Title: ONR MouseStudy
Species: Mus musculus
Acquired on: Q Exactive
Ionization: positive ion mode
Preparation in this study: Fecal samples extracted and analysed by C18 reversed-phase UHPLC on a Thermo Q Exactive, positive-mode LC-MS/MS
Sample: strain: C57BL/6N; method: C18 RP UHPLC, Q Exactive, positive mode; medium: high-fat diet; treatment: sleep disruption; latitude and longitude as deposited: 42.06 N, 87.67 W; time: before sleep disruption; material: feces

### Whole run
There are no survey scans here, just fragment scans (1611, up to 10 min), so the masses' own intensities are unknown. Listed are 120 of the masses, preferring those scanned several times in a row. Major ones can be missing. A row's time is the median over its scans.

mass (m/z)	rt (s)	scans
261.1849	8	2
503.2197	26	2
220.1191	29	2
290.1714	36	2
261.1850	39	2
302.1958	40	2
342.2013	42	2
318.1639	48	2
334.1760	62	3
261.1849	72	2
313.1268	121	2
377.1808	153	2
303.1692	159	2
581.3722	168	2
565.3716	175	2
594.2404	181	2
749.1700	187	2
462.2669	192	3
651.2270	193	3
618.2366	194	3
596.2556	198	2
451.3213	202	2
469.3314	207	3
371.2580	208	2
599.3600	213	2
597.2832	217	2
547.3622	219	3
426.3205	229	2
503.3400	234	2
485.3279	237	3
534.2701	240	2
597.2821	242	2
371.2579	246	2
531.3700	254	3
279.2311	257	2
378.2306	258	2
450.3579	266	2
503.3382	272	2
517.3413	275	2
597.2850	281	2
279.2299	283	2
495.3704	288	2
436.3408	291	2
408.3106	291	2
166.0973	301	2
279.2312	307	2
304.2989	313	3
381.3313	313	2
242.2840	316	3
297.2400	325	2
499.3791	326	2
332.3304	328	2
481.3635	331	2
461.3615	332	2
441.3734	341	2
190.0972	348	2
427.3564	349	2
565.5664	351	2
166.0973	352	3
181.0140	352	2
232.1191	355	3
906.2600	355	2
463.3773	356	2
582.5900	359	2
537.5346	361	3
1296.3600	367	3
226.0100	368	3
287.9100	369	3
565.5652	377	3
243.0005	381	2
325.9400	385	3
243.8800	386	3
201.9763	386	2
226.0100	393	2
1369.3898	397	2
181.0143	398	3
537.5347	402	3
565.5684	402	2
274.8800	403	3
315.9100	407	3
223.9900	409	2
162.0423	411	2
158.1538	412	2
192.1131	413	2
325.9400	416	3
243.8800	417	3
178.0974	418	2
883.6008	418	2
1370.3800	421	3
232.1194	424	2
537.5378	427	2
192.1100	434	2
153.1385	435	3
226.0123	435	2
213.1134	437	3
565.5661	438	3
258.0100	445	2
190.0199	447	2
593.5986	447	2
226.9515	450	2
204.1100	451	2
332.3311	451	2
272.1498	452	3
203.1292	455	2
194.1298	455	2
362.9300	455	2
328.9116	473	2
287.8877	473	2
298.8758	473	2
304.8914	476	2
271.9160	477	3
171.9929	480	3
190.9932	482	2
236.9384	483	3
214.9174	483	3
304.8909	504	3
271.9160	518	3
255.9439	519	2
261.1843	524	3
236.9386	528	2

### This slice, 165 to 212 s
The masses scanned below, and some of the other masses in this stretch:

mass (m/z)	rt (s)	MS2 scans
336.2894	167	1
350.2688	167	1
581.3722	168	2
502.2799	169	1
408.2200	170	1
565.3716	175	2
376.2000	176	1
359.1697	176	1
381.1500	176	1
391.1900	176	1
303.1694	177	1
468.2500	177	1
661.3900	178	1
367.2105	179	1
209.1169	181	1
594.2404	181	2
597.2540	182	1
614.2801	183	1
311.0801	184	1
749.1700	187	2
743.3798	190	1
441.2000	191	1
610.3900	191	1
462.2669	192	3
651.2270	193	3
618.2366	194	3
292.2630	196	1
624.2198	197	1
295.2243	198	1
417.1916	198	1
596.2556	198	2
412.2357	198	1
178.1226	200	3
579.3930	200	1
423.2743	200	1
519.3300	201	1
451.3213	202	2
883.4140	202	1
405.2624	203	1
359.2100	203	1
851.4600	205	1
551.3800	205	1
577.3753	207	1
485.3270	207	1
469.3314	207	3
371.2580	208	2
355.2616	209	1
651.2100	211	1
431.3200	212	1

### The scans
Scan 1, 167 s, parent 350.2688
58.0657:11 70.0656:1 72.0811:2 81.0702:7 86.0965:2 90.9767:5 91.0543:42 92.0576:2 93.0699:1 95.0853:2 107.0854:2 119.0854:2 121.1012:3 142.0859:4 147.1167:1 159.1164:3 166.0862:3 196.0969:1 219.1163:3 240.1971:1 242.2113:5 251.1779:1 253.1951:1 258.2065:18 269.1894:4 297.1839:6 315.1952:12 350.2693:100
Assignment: The ion is C21H36NO3+. (p = 0.92).
Peaks:
- 350.2693: C21H36NO3+ (precursor)
- 269.1894: C19H25O+
- 258.2065: C14H28NO3+ (loss of C7H8)
- 242.2113: C14H28NO2+
- 166.0862: C9H12NO2+
- 159.1164: C12H15+
- 142.0859: C7H12NO2+
- 121.1012: C9H13+
- 119.0854: C9H11+
- 107.0854: C8H11+
- 95.0853: C7H11+
- 91.0543: C7H7+
- 81.0702: C6H9+
- 58.0657: C3H8N+

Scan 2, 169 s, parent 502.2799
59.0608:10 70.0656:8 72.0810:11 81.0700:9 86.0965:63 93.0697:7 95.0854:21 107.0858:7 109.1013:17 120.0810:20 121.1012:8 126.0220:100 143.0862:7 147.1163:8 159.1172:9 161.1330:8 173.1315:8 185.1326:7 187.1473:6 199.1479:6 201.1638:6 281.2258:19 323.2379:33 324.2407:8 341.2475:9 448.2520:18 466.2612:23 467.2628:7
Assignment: C25H44NO7S+; most likely C25H43NO7S as [M+H]+. No structure assigned. (p = 0.93).
Chance of each structure for C25H43NO7S [M+H]+:
- CC(CC(=O)NCCS(=O)(=O)O)C1CCC2C3C(O)C(O)C4CC(O)CCC4(C)C3CCC12C (in silico) 0.13
- CC(CC(=O)NCCS(=O)(=O)O)C1CCC2C3C(O)CC4CC(O)CCC4(C)C3CC(O)C12C 0.06
- CC12CCC(O)CC1CC(O)C1C2CCC2(C)C(C(CO)CC(=O)NCCS(=O)(=O)O)CCC12 (in silico) 0.03
- not listed 0.78
Peaks:
- 466.2612: C25H40NO5S+ (loss of 2 H2O)
- 448.2520: C25H38NO4S+ (loss of 3 H2O)
- 341.2475: C23H33O2+
- 201.1638: C15H21+
- 199.1479: C15H19+
- 187.1473: C14H19+
- 185.1326: C14H17+
- 173.1315: C13H17+
- 161.1330: C12H17+
- 159.1172: C12H15+
- 147.1163: C11H15+
- 143.0862: C11H11+
- 126.0220: C2H8NO3S+
- 121.1012: C9H13+
- 120.0810: C8H10N+
- 109.1013: C8H13+
- 107.0858: C8H11+
- 95.0854: C7H11+
- 93.0697: C7H9+
- 86.0965: C5H12N+
- 81.0700: C6H9+
- 72.0810: C4H10N+
- 70.0656: C4H8N+

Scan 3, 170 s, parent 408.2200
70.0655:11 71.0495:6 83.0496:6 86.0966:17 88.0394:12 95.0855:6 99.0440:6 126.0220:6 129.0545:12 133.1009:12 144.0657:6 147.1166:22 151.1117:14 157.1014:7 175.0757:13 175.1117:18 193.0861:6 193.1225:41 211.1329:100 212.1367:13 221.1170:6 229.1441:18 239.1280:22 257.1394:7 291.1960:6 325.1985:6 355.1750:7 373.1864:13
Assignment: Candidate ion formulas, none certain: C22H34NO4S+, score 0.60. Top candidate: [M+H]+ of C22H33NO4S. Assuming C22H34NO4S+: fragment formulas: 373.1864 C22H29O3S+, 355.1750 C22H27O2S+, 291.1960 C18H27O3+, 239.1280 C13H19O4+, 229.1441 C12H21O4+, 221.1170 C13H17O3+, 211.1329 C12H19O3+, 193.1225 C12H17O2+, 193.0861 C11H13O3+, 175.1117 C12H15O+, 175.0757 C11H11O2+, 157.1014 C12H13+, 151.1117 C10H15O+, 147.1166 C11H15+, 144.0657 C6H10NO3+, 133.1009 C10H13+, 129.0545 C6H9O3+, 126.0220 C2H8NO3S+, 99.0440 C5H7O2+, 95.0855 C7H11+, 88.0394 C3H6NO2+, 86.0966 C5H12N+, 83.0496 C5H7O+, 71.0495 C4H7O+, 70.0655 C4H8N+.

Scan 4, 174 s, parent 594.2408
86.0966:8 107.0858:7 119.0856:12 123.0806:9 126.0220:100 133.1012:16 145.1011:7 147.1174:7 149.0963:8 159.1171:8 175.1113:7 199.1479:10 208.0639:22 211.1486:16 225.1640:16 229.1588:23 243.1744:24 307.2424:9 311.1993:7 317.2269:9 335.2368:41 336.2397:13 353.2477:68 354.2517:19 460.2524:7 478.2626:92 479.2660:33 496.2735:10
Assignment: C26H44NO10S2+; most likely C26H43NO10S2 as [M+H]+. No structure assigned. (p = 0.91). Likely class: Steroids and steroid derivatives.
Chance of each structure for C26H43NO10S2 [M+H]+:
- CC(CCC(=O)NCCS(=O)(=O)O)C1CCC2C3C(OS(=O)(=O)O)CC4CC(=O)CCC4(C)C3CC(O)C12C (in silico) 0.08
- CC(CCC(=O)NCCS(=O)(=O)O)C1CCC2C3C(O)C=C4CC(OS(=O)(=O)O)CCC4(C)C3CC(O)C12C 0.07
- CC(CCC(=O)NCCS(=O)(=O)O)C1CCC2C3C(O)CC4CC(=O)CCC4(C)C3CC(OS(=O)(=O)O)C12C (in silico) 0.06
- not listed 0.79
Peaks:
- 496.2735: C26H42NO6S+ (loss of H2O4S)
- 353.2477: C24H33O2+
- 335.2368: C24H31O+
- 317.2269: C24H29+
- 311.1993: C21H27O2+
- 307.2424: C23H31+
- 243.1744: C17H23O+
- 229.1588: C16H21O+
- 225.1640: C17H21+
- 211.1486: C16H19+
- 208.0639: C7H14NO4S+
- 199.1479: C15H19+
- 175.1113: C12H15O+
- 159.1171: C12H15+
- 149.0963: C10H13O+
- 147.1174: C11H15+
- 145.1011: C11H13+
- 133.1012: C10H13+
- 126.0220: C2H8NO3S+
- 123.0806: C8H11O+
- 119.0856: C9H11+
- 107.0858: C8H11+
- 86.0966: C5H12N+

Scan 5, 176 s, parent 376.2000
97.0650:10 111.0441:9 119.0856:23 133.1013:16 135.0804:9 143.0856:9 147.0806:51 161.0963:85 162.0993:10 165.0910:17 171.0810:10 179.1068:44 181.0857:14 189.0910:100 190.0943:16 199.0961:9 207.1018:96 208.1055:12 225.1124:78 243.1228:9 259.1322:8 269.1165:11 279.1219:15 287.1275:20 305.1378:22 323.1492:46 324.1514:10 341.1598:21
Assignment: C17H30NO8+; most likely C17H26O8 as [M+NH4]+. No structure assigned. (p = 0.96).
Peaks:
- 341.1598: C17H25O7+ (loss of H2O + NH3)
- 323.1492: C17H23O6+ (loss of 2 H2O + NH3)
- 305.1378: C17H21O5+
- 287.1275: C17H19O4+
- 279.1219: C15H19O5+
- 259.1322: C16H19O3+
- 243.1228: C12H19O5+
- 225.1124: C12H17O4+
- 199.0961: C10H15O4+
- 189.0910: C12H13O2+
- 181.0857: C10H13O3+
- 179.1068: C11H15O2+
- 171.0810: C12H11O+
- 165.0910: C10H13O2+
- 161.0963: C11H13O+
- 147.0806: C10H11O+
- 143.0856: C11H11+
- 135.0804: C9H11O+
- 133.1013: C10H13+
- 119.0856: C9H11+
- 111.0441: C6H7O2+
- 97.0650: C6H9O+

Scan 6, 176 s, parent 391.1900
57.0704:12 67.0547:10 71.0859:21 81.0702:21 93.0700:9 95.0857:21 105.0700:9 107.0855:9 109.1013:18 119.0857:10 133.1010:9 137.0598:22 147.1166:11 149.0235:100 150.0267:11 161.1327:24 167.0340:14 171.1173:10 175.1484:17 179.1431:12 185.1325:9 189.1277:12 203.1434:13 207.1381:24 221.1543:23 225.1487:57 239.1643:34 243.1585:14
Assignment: Candidate ion formulas, none certain: C25H27O4+, score 0.58. Top candidate: [M+H]+ of C25H26O4. Assuming C25H27O4+: peaks explained: 225.1487 C13H21O3+, 221.1543 C14H21O2+, 207.1381 C13H19O2+, 203.1434 C14H19O+, 189.1277 C13H17O+, 185.1325 C14H17+, 179.1431 C12H19O+, 175.1484 C13H19+, 171.1173 C13H15+, 167.0340 C8H7O4+, 161.1327 C12H17+, 149.0235 C8H5O3+, 147.1166 C11H15+, 137.0598 C8H9O2+, 133.1010 C10H13+, 119.0857 C9H11+, 109.1013 C8H13+, 107.0855 C8H11+, 105.0700 C8H9+, 95.0857 C7H11+, 93.0700 C7H9+, 81.0702 C6H9+, 71.0859 C5H11+, 67.0547 C5H7+, 57.0704 C4H9+.

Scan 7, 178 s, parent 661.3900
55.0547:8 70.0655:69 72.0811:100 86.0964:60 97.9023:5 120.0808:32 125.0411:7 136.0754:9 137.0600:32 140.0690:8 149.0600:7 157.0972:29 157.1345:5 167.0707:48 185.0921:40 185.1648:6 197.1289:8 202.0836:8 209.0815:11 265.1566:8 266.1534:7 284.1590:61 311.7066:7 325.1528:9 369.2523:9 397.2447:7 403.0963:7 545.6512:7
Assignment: C33H53N6O8+; most likely C33H52N6O8 as [M+H]+. No structure assigned. A better scan would help confirm this. (p = 0.76).
Chance of each structure for C33H52N6O8 [M+H]+:
- CC(C)CC(NC(=O)C(N)Cc1ccccc1)C(=O)NC(C(=O)NC(CO)C(=O)N1CCCC1C(=O)NC(C(=O)O)C(C)C)C(C)C (in silico) 0.10
- not listed 0.90
Peaks:
- 397.2447: C19H33N4O5+
- 266.1534: C18H20NO+
- 197.1289: C10H17N2O2+
- 185.1648: C10H21N2O+
- 185.0921: C8H13N2O3+
- 167.0707: C9H11O3+
- 157.1345: C8H17N2O+
- 157.0972: C7H13N2O2+
- 149.0600: C9H9O2+
- 137.0600: C8H9O2+
- 136.0754: C8H10NO+
- 120.0808: C8H10N+
- 86.0964: C5H12N+
- 72.0811: C4H10N+
- 70.0655: C4H8N+
- 55.0547: C4H7+

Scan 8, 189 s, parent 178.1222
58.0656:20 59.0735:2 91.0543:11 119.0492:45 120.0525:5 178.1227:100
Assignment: The ion is C11H16NO+. (p = 1.00).
Chance of each structure for C11H16NO [M]+:
- (3-formylphenyl)methyl-trimethylazanium, C[N+](C)(C)Cc1cccc(C=O)c1 0.34
- (2-formylphenyl)methyl-trimethylazanium, C[N+](C)(C)Cc1ccccc1C=O 0.27
- trimethyl(phenacyl)azanium, C[N+](C)(C)CC(=O)c1ccccc1 0.16
- (4-formylphenyl)methyl-trimethylazanium, C[N+](C)(C)Cc1ccc(C=O)cc1 0.04
- not listed 0.19
Peaks:
- 178.1227: C11H16NO+ (precursor)
- 119.0492: C8H7O+ (loss of C3H9N)
- 91.0543: C7H7+ (loss of C4H9NO)
- 58.0656: C3H8N+

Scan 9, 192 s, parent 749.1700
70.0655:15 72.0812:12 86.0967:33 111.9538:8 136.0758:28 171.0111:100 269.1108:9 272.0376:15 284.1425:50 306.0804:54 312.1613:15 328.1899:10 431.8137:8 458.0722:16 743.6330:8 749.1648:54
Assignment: Formula C37H36N2O9S3, ion [M+H]+. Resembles Acid Blue 9 (CCN(Cc1cccc(S(=O)(=O)[O-])c1)c1ccc(C(=C2C=CC(=[N+](CC)Cc3cccc(S(=O)(=O)O)c3)C=C2)c2ccccc2S(=O)(=O)O)cc1) but not peak for peak; possibly an isomer.
Peaks:
- 749.1648: C37H37N2O9S3+ (precursor)
- 284.1425: C21H18N+
- 272.0376: C14H10NO3S+
- 171.0111: C7H7O3S+
- 136.0758: C8H10NO+

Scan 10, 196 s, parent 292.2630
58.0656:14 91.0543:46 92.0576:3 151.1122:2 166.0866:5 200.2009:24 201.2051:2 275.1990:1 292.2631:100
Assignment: C19H34NO+; most likely C19H34NO as [M]+. No structure assigned. (p = 0.96). Likely class: Benzene and substituted derivatives.
Chance of each structure for C19H34NO [M]+:
- C[N+](C)(CCCCCCCCCCO)Cc1ccccc1 (in silico) 0.22
- not listed 0.78
Peaks:
- 292.2631: C19H34NO+ (precursor)
- 200.2009: C12H26NO+ (loss of C7H8)
- 151.1122: C10H15O+
- 91.0543: C7H7+
- 58.0656: C3H8N+

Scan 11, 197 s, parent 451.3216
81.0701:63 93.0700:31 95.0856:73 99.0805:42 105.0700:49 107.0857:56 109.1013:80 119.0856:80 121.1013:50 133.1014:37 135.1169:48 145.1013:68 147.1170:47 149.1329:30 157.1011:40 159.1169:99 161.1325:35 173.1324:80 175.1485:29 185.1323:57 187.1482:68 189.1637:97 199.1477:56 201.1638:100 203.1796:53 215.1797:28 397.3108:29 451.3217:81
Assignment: The ion is C30H43O3+. (p = 1.00).
Peaks:
- 451.3217: C30H43O3+ (precursor)
- 397.3108: C27H41O2+ (loss of C3H2O)
- 215.1797: C16H23+
- 203.1796: C15H23+
- 201.1638: C15H21+
- 199.1477: C15H19+
- 189.1637: C14H21+
- 187.1482: C14H19+
- 185.1323: C14H17+
- 175.1485: C13H19+
- 173.1324: C13H17+
- 161.1325: C12H17+
- 159.1169: C12H15+
- 157.1011: C12H13+
- 149.1329: C11H17+
- 147.1170: C11H15+
- 145.1013: C11H13+
- 135.1169: C10H15+
- 133.1014: C10H13+
- 121.1013: C9H13+
- 119.0856: C9H11+
- 109.1013: C8H13+
- 107.0857: C8H11+
- 105.0700: C8H9+
- 99.0805: C6H11O+
- 95.0856: C7H11+
- 93.0700: C7H9+
- 81.0701: C6H9+

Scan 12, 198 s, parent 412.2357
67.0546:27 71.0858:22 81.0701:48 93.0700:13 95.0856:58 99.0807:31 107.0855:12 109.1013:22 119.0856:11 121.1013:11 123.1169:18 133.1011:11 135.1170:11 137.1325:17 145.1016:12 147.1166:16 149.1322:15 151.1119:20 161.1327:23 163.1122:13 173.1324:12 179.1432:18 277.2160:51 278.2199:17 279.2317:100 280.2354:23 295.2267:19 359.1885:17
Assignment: C18H38NO7S+; most likely C18H34O7S as [M+NH4]+. No structure assigned. (p = 0.84).
Peaks:
- 359.1885: C18H31O5S+ (loss of 2 H2O + NH3)
- 179.1432: C12H19O+
- 173.1324: C13H17+
- 163.1122: C11H15O+
- 161.1327: C12H17+
- 151.1119: C10H15O+
- 149.1322: C11H17+
- 147.1166: C11H15+
- 145.1016: C11H13+
- 137.1325: C10H17+
- 135.1170: C10H15+
- 133.1011: C10H13+
- 123.1169: C9H15+
- 121.1013: C9H13+
- 119.0856: C9H11+
- 109.1013: C8H13+
- 107.0855: C8H11+
- 99.0807: C6H11O+
- 95.0856: C7H11+
- 93.0700: C7H9+
- 81.0701: C6H9+
- 71.0858: C5H11+
- 67.0546: C5H7+

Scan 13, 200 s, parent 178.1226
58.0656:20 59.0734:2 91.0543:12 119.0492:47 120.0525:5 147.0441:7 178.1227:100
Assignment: The ion is C11H16NO+. (p = 1.00).
Chance of each structure for C11H16NO [M]+:
- (3-formylphenyl)methyl-trimethylazanium, C[N+](C)(C)Cc1cccc(C=O)c1 0.34
- (2-formylphenyl)methyl-trimethylazanium, C[N+](C)(C)Cc1ccccc1C=O 0.27
- trimethyl(phenacyl)azanium, C[N+](C)(C)CC(=O)c1ccccc1 0.16
- (4-formylphenyl)methyl-trimethylazanium, C[N+](C)(C)Cc1ccc(C=O)cc1 0.04
- not listed 0.19
Peaks:
- 178.1227: C11H16NO+ (precursor)
- 119.0492: C8H7O+ (loss of C3H9N)
- 91.0543: C7H7+ (loss of C4H9NO)
- 58.0656: C3H8N+

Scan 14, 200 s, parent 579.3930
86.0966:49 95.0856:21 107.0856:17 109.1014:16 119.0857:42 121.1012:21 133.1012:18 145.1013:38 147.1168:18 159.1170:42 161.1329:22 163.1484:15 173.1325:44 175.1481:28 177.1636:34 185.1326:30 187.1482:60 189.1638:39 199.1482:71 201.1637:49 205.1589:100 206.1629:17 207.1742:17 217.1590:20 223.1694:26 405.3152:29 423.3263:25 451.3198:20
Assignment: Low-mass fragments fit 173.1325 C13H17+, 163.1484 C12H19+, 161.1329 C12H17+, 159.1170 C12H15+, 147.1168 C11H15+, 145.1013 C11H13+, 133.1012 C10H13+, 121.1012 C9H13+, 119.0857 C9H11+, 109.1014 C8H13+, 107.0856 C8H11+, 95.0856 C7H11+, 86.0966 C5H12N+. Commonly read as 86.0966 (leucine or isoleucine immonium), though other structures fit.

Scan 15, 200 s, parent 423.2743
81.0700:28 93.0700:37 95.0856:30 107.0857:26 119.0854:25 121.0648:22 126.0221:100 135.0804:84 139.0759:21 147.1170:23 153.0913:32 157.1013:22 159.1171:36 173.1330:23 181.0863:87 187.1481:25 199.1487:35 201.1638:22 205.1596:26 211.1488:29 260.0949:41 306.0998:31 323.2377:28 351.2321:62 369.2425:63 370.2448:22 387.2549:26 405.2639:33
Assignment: C24H39O6+; most likely C24H38O6 as [M+H]+. No structure assigned. A better scan would help confirm this. (p = 0.86).
Peaks:
- 405.2639: C24H37O5+ (loss of H2O)
- 387.2549: C24H35O4+ (loss of 2 H2O)
- 369.2425: C24H33O3+ (loss of 3 H2O)
- 351.2321: C24H31O2+
- 323.2377: C23H31O+
- 211.1488: C16H19+
- 205.1596: C14H21O+
- 201.1638: C15H21+
- 199.1487: C15H19+
- 187.1481: C14H19+
- 181.0863: C10H13O3+
- 173.1330: C13H17+
- 159.1171: C12H15+
- 157.1013: C12H13+
- 153.0913: C9H13O2+
- 147.1170: C11H15+
- 139.0759: C8H11O2+
- 135.0804: C9H11O+
- 121.0648: C8H9O+
- 119.0854: C9H11+
- 107.0857: C8H11+
- 95.0856: C7H11+
- 93.0700: C7H9+
- 81.0700: C6H9+

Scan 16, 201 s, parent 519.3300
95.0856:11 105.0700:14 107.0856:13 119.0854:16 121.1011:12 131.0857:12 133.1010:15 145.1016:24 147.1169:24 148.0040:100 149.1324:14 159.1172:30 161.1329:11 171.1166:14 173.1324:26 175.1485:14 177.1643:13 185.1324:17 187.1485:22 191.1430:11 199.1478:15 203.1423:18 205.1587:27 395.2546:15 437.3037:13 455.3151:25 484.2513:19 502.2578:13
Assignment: Best ion formula, uncertain: C30H47O7+. (p = 0.61).
Peaks:
- 455.3151: C29H43O4+ (loss of CH2O2 + H2O)
- 437.3037: C29H41O3+
- 205.1587: C14H21O+
- 203.1423: C14H19O+
- 199.1478: C15H19+
- 191.1430: C13H19O+
- 187.1485: C14H19+
- 185.1324: C14H17+
- 177.1643: C13H21+
- 175.1485: C13H19+
- 173.1324: C13H17+
- 171.1166: C13H15+
- 161.1329: C12H17+
- 159.1172: C12H15+
- 149.1324: C11H17+
- 147.1169: C11H15+
- 145.1016: C11H13+
- 133.1010: C10H13+
- 131.0857: C10H11+
- 121.1011: C9H13+
- 119.0854: C9H11+
- 107.0856: C8H11+
- 105.0700: C8H9+
- 95.0856: C7H11+

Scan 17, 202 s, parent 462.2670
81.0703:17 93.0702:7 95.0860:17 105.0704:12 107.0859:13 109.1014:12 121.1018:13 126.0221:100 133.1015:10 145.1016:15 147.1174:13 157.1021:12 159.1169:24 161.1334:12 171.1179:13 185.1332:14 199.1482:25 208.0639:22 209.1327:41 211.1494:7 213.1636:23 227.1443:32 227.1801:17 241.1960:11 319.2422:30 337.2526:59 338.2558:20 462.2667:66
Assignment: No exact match. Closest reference: Taurodeoxycholic acid, CC(CCC(=O)NCCS(=O)(=O)O)C1CCC2C3CCC4CC(O)CCC4(C)C3CC(O)C12C ([M+H-2H2O]+ 464.2829), shifted by -2.0157 (-H2). 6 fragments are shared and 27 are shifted. That gives C26H40NO4S+. Treat the relationship as a lead only.
Peaks:
- 462.2667: C26H40NO4S+ (precursor)
- 337.2526: C24H33O+
- 319.2422: C24H31+
- 241.1960: C18H25+
- 227.1801: C17H23+
- 227.1443: C16H19O+
- 213.1636: C16H21+
- 211.1494: C16H19+
- 209.1327: C16H17+
- 208.0639: C7H14NO4S+
- 199.1482: C15H19+
- 185.1332: C14H17+
- 171.1179: C13H15+
- 161.1334: C12H17+
- 159.1169: C12H15+
- 157.1021: C12H13+
- 147.1174: C11H15+
- 145.1016: C11H13+
- 133.1015: C10H13+
- 126.0221: C2H8NO3S+
- 121.1018: C9H13+
- 109.1014: C8H13+
- 107.0859: C8H11+
- 105.0704: C8H9+

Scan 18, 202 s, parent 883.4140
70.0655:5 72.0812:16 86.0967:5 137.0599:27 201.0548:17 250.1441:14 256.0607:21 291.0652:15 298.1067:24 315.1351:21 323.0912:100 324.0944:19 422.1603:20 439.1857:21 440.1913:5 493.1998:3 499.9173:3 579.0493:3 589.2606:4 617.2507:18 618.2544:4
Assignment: Low-mass fragments fit 72.0812 C4H10N+, 70.0655 C4H8N+.

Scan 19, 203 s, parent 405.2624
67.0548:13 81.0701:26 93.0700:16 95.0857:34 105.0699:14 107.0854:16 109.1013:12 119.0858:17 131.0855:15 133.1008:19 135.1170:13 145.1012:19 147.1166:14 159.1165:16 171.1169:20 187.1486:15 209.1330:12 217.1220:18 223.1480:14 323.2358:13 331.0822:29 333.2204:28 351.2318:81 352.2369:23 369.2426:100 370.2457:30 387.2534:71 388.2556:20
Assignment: Comes out with scan 15, and together they fit one molecule, C24H38O6, as [M+H]+ there and [M+H-H2O]+ here. So this ion is probably C24H37O5+.
Peaks:
- 387.2534: C24H35O4+ (loss of H2O)
- 369.2426: C24H33O3+ (loss of 2 H2O)
- 351.2318: C24H31O2+ (loss of 3 H2O)
- 323.2358: C23H31O+
- 217.1220: C14H17O2+
- 187.1486: C14H19+
- 171.1169: C13H15+
- 159.1165: C12H15+
- 147.1166: C11H15+
- 145.1012: C11H13+
- 135.1170: C10H15+
- 133.1008: C10H13+
- 131.0855: C10H11+
- 119.0858: C9H11+
- 109.1013: C8H13+
- 107.0854: C8H11+
- 105.0699: C8H9+
- 95.0857: C7H11+
- 93.0700: C7H9+
- 81.0701: C6H9+

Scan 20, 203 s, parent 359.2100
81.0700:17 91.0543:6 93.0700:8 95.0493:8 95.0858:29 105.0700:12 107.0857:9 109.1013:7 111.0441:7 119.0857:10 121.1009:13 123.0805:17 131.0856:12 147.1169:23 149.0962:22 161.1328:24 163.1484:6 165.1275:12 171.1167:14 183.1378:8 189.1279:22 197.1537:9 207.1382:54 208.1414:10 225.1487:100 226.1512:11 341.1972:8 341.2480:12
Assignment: Best ion formula, uncertain: C18H31O7+. (p = 0.54).
Peaks:
- 341.1972: C18H29O6+ (loss of H2O)
- 225.1487: C13H21O3+
- 207.1382: C13H19O2+
- 197.1537: C12H21O2+
- 189.1279: C13H17O+
- 183.1378: C11H19O2+
- 171.1167: C13H15+
- 165.1275: C11H17O+
- 163.1484: C12H19+
- 161.1328: C12H17+
- 149.0962: C10H13O+
- 147.1169: C11H15+
- 131.0856: C10H11+
- 123.0805: C8H11O+
- 121.1009: C9H13+
- 119.0857: C9H11+
- 111.0441: C6H7O2+
- 109.1013: C8H13+
- 107.0857: C8H11+
- 105.0700: C8H9+
- 95.0858: C7H11+
- 95.0493: C6H7O+
- 93.0700: C7H9+
- 91.0543: C7H7+
- 81.0700: C6H9+

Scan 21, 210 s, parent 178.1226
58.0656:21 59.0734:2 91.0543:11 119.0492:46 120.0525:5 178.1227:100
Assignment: The ion is C11H16NO+. (p = 1.00). Likely class: Benzene and substituted derivatives.
Chance of each structure for C11H16NO [M]+:
- (3-formylphenyl)methyl-trimethylazanium, C[N+](C)(C)Cc1cccc(C=O)c1 0.18
- (2-formylphenyl)methyl-trimethylazanium, C[N+](C)(C)Cc1ccccc1C=O 0.18
- trimethyl(phenacyl)azanium, C[N+](C)(C)CC(=O)c1ccccc1 0.16
- (4-formylphenyl)methyl-trimethylazanium, C[N+](C)(C)Cc1ccc(C=O)cc1 0.04
- not listed 0.44
Peaks:
- 178.1227: C11H16NO+ (precursor)
- 119.0492: C8H7O+ (loss of C3H9N)
- 91.0543: C7H7+ (loss of C4H9NO)
- 58.0656: C3H8N+

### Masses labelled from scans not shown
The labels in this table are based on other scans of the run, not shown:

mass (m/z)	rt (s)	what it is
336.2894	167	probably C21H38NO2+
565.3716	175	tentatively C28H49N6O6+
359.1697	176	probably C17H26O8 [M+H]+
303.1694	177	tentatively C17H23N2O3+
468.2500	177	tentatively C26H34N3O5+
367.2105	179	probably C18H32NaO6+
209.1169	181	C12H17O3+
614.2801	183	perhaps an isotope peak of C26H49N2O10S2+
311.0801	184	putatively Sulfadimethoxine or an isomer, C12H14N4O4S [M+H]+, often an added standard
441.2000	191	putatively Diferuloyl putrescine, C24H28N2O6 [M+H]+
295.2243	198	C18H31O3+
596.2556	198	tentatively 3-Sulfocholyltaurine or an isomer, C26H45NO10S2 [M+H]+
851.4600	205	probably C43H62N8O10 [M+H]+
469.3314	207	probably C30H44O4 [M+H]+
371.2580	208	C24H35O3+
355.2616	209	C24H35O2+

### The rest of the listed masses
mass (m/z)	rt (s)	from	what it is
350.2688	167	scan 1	C21H36NO3+
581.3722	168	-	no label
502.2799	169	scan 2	probably C25H43NO7S [M+H]+
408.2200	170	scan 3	no label
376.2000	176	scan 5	probably C17H26O8 [M+NH4]+
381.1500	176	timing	probably [M+Na]+ of the molecule that gives 359.1697 (C17H26O8)
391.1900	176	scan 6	no label
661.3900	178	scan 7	probably C33H52N6O8 [M+H]+
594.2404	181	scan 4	probably C26H43NO10S2 [M+H]+
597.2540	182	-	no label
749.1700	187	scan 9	tentatively Acid Blue 9 or an isomer, C37H36N2O9S3 [M+H]+, usually a lab contaminant
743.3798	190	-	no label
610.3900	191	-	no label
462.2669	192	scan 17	C26H40NO4S+
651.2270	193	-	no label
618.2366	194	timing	probably [M+Na]+ of the molecule that gives 596.2556 (tentatively 3-Sulfocholyltaurine or an isomer)
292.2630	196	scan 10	probably C19H34NO [M]+
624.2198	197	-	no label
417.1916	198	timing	probably [M+Na]+ of the molecule that gives 412.2357 (C18H34O7S)
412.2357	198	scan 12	probably C18H34O7S [M+NH4]+
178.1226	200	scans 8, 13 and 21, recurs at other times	C11H16NO+ (perhaps background, or a peak's tail)
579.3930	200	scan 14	no label
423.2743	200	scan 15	probably C24H38O6 [M+H]+
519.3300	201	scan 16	tentatively C30H47O7+
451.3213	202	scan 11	C30H43O3+
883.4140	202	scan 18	no label
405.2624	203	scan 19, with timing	probably [M+H-H2O]+ of the molecule that gives 423.2743 (C24H38O6)
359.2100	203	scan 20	tentatively C18H31O7+
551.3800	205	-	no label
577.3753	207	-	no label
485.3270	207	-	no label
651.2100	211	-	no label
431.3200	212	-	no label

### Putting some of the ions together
- At 176 s, 2 masses probably come from one molecule, C17H26O8: 359.1697 [M+H]+ and 381.1500 [M+Na]+.
- At 198 s, 2 masses probably come from one molecule, tentatively 3-Sulfocholyltaurine or an isomer (C26H45NO10S2): 596.2556 [M+H]+ and 618.2366 [M+Na]+.
- At 198 s, 2 masses probably come from one molecule, C18H34O7S: 412.2357 [M+NH4]+ and 417.1916 [M+Na]+.
- At 200 s, 2 masses probably come from one molecule, C24H38O6: 423.2743 [M+H]+ and 405.2624 [M+H-H2O]+.